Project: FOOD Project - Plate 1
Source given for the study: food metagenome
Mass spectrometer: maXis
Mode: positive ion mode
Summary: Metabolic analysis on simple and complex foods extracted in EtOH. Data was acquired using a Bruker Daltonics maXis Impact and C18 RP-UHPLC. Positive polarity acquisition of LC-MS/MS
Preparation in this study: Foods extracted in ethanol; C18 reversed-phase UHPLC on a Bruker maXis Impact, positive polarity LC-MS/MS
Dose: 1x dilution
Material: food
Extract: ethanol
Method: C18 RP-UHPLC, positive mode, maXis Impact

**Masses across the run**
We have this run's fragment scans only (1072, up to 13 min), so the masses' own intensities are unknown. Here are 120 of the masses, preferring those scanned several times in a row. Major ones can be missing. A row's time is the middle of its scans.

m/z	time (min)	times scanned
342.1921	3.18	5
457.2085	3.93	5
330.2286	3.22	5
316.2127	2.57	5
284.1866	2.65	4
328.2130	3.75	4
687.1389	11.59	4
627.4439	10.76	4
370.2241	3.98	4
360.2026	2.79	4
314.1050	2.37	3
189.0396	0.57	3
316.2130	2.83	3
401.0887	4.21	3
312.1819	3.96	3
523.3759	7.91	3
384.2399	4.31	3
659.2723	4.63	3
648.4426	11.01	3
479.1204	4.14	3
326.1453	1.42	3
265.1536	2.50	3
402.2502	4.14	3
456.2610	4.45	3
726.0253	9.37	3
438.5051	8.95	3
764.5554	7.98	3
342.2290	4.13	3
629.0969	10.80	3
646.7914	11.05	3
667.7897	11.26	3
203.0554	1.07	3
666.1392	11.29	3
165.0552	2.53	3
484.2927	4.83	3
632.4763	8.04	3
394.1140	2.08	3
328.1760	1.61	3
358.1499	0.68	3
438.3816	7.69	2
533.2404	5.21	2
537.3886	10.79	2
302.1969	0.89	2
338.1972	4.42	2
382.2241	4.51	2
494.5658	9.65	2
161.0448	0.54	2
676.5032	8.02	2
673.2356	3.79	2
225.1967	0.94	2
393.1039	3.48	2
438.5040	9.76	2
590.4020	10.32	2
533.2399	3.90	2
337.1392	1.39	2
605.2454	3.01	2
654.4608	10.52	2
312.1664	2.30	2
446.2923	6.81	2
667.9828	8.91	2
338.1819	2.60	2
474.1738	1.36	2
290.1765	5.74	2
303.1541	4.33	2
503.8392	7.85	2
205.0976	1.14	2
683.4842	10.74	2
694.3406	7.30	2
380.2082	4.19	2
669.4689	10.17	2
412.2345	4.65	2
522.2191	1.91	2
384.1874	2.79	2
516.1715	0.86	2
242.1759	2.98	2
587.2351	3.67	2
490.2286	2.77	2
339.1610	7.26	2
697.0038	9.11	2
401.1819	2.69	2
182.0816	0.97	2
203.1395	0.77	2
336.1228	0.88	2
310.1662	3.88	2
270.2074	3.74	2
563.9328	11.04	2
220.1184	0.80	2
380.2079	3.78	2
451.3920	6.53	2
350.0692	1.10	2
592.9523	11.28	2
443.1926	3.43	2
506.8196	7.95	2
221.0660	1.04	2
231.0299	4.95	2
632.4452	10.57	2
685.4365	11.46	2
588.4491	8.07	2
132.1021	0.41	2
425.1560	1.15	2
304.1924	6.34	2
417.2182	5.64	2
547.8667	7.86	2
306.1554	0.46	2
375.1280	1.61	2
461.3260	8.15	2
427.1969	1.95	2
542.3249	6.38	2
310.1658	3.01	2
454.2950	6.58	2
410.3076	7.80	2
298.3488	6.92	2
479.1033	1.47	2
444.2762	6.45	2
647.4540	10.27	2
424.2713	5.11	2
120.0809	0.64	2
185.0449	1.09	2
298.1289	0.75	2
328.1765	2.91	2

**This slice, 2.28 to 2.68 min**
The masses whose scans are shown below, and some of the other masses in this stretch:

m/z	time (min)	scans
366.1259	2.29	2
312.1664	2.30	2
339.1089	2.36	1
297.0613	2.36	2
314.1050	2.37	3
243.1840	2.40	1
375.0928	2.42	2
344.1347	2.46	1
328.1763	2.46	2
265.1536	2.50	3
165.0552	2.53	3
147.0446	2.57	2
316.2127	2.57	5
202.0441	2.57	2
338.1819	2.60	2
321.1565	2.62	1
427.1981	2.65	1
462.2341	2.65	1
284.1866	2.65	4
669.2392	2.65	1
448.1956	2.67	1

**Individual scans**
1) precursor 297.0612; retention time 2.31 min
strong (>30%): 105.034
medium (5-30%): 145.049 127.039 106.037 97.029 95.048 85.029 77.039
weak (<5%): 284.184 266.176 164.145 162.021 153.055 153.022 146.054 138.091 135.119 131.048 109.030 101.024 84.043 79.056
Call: Small ions: 85.029 C4H5O2+, 77.039 C6H5+.

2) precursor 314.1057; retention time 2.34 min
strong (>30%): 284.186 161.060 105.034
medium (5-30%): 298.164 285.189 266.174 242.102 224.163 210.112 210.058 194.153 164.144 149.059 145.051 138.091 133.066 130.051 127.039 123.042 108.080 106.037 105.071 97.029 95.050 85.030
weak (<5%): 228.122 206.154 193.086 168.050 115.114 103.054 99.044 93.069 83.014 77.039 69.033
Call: Small ions: 164.144 C11H18N+, 130.051 C5H8NO3+, 105.071 C8H9+, 97.029 C5H5O2+, 95.050 C6H7O+.

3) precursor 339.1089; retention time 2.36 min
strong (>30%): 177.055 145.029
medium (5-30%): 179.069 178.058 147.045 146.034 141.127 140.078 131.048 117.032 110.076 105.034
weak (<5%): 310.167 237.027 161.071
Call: Best ion formula, uncertain: C16H19O8+. This spectrum alone may not be enough to confirm it.
Annotated peaks:
105.034 = C7H5O+
145.029 = C9H5O2+
147.045 = C9H7O2+
177.055 = C10H9O3+

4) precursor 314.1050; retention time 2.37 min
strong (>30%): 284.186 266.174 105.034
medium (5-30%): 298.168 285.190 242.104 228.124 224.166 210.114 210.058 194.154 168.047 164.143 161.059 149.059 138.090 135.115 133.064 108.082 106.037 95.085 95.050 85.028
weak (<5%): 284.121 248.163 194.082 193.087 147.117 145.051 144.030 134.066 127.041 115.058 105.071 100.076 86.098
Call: Small ions: 108.082 C7H10N+, 95.050 C6H7O+, 85.028 C4H5O2+.

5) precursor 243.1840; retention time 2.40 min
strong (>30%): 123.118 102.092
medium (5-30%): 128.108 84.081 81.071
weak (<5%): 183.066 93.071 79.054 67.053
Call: Small ions: 128.108 C7H14NO+, 123.118 C9H15+, 84.081 C5H10N+, 81.071 C6H9+. Candidate ion formulas, none certain: C11H23N4O2+, score 0.13.

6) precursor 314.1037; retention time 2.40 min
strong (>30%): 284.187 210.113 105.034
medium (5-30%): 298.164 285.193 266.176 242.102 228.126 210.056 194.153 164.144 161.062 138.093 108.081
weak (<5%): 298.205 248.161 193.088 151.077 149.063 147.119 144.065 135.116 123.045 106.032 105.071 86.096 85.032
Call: Small ions: 138.093 C8H12NO+, 108.081 C7H10N+.

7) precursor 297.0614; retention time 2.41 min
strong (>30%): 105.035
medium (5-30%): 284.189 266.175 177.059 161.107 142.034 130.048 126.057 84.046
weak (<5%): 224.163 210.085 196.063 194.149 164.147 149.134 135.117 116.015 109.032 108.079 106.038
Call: Small ions: 126.057 C6H8NO2+, 84.046 C4H6NO+.

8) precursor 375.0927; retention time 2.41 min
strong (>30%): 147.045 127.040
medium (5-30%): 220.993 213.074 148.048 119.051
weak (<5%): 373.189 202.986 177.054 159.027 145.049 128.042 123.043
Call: Candidate ion formulas, none certain: C14H14F3N4O5+, score 0.16.

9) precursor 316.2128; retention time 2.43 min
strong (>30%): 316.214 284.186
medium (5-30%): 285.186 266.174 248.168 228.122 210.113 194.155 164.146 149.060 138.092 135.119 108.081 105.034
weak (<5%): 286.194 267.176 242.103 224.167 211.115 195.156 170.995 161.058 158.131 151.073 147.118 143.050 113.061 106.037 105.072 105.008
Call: Best ion formula, uncertain: C16H30NO5+.
Annotated peaks:
105.034 = C7H5O+
108.081 = C7H10N+
138.092 = C8H12NO+
149.060 = C9H9O2+
194.155 = C12H20NO+
266.174 = C15H24NO3+
284.186 = C15H26NO4+ (CH4O lost)
316.214 = C16H30NO5+ (precursor)

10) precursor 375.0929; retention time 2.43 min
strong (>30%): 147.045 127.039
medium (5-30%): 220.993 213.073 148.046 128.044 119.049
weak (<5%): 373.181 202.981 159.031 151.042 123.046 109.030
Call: Candidate ion formulas, none certain: C14H14F3N4O5+, score 0.09.

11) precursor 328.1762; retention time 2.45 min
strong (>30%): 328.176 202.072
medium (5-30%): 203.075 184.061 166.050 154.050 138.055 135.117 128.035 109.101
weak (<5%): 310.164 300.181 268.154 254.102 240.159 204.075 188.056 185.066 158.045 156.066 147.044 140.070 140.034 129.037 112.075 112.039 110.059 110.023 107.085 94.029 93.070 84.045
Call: C16H26NO6+; most likely C16H25NO6 as [M+H]+. No structure assigned.
Annotated peaks:
109.101 = C8H13+
110.023 = C5H4NO2+
128.035 = C5H6NO3+
135.117 = C10H15+
138.055 = C7H8NO2+
154.050 = C7H8NO3+
166.050 = C8H8NO3+
184.061 = C8H10NO4+
202.072 = C8H12NO5+
328.176 = C16H26NO6+ (precursor)

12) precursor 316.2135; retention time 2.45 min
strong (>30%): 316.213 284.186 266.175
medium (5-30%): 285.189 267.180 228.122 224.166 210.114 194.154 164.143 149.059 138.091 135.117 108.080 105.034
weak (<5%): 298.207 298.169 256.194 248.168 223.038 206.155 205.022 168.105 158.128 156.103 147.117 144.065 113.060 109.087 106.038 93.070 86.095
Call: Best ion formula, uncertain: C16H30NO5+.
Annotated peaks:
105.034 = C7H5O+
108.080 = C7H10N+
135.117 = C10H15+
138.091 = C8H12NO+
164.143 = C11H18N+
194.154 = C12H20NO+
224.166 = C13H22NO2+ (C3H8O3 lost)
256.194 = C14H26NO3+ (C2H4O2 lost)
266.175 = C15H24NO3+
284.186 = C15H26NO4+ (CH4O lost)
316.213 = C16H30NO5+ (precursor)

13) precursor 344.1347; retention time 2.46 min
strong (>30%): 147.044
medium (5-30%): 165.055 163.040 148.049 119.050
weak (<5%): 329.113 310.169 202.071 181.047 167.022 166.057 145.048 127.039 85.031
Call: [M+NH4]+ of C15H18O8; a weak lead is Coumaroyl Hexoside, O=C(C=Cc1ccc(O)cc1)OC1OC(CO)C(O)C(O)C1O or something close to it.
Annotated peaks:
119.050 = C8H7O+
147.044 = C9H7O2+
163.040 = C9H7O3+
165.055 = C9H9O3+

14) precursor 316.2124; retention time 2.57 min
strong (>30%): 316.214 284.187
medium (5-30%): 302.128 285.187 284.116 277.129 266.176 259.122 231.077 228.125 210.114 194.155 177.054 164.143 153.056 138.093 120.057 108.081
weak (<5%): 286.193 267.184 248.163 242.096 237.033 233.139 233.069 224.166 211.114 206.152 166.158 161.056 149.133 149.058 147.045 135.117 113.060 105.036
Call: Best ion formula, uncertain: C16H30NO5+.
Annotated peaks:
108.081 = C7H10N+
135.117 = C10H15+
138.093 = C8H12NO+
153.056 = C8H9O3+
164.143 = C11H18N+
194.155 = C12H20NO+
224.166 = C13H22NO2+ (C3H8O3 lost)
228.125 = C11H18NO4+ (C5H12O lost)
266.176 = C15H24NO3+
284.187 = C15H26NO4+ (CH4O lost)
316.214 = C16H30NO5+ (precursor)

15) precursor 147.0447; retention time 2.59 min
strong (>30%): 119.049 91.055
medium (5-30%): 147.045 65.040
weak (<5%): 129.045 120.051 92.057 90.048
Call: Ion formula C9H7O2+; adduct and structure open.
Annotated peaks:
65.040 = C5H5+ (C4H2O2 lost)
91.055 = C7H7+ (C2O2 lost)
119.049 = C8H7O+ (CO lost)
147.045 = C9H7O2+ (precursor)

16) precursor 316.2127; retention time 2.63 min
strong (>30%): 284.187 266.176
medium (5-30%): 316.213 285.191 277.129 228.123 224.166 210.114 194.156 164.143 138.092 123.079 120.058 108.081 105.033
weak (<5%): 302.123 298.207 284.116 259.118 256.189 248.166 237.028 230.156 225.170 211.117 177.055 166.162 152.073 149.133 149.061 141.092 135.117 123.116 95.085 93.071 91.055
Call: Best ion formula, uncertain: C16H30NO5+.
Annotated peaks:
108.081 = C7H10N+
120.058 = C8H8O+•
138.092 = C8H12NO+
149.061 = C9H9O2+
164.143 = C11H18N+
194.156 = C12H20NO+
224.166 = C13H22NO2+ (C3H8O3 lost)
228.123 = C11H18NO4+ (C5H12O lost)
266.176 = C15H24NO3+
284.187 = C15H26NO4+ (CH4O lost)
316.213 = C16H30NO5+ (precursor)

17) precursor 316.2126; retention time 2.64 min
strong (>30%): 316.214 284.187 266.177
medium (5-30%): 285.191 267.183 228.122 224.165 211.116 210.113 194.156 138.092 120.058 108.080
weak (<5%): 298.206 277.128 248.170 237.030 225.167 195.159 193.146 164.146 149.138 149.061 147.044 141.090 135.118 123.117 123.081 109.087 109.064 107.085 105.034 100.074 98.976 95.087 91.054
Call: Best ion formula, uncertain: C16H30NO5+.
Annotated peaks:
120.058 = C8H8O+•
138.092 = C8H12NO+
149.061 = C9H9O2+
194.156 = C12H20NO+
224.165 = C13H22NO2+ (C3H8O3 lost)
266.177 = C15H24NO3+
284.187 = C15H26NO4+ (CH4O lost)
316.214 = C16H30NO5+ (precursor)

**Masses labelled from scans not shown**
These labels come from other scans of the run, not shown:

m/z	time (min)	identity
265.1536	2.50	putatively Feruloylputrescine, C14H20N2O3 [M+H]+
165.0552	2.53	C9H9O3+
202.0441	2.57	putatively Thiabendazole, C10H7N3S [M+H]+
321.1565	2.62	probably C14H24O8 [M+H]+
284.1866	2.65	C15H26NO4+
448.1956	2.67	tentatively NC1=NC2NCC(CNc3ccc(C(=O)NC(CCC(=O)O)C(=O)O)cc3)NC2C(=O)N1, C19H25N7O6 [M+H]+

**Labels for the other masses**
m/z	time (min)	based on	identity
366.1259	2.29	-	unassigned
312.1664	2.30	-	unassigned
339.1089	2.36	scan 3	tentatively C16H19O8+
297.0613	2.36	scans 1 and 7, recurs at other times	unassigned (perhaps background, or a peak's tail)
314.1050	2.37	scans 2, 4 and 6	unassigned
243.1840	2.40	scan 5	unassigned
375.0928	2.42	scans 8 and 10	unassigned
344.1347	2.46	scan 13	tentatively Coumaroyl Hexoside or an isomer, C15H18O8 [M+NH4]+
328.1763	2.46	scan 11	probably C16H25NO6 [M+H]+
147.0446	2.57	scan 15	C9H7O2+
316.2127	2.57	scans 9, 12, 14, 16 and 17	tentatively C16H30NO5+
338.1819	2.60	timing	probably [M+NH4]+ of the molecule that gives 321.1565 (C14H24O8)
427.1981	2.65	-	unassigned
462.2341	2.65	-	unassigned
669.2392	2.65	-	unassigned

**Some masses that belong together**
- At 2.62 min, 2 masses probably come from one molecule, C14H24O8: 321.1565 [M+H]+ and 338.1819 [M+NH4]+.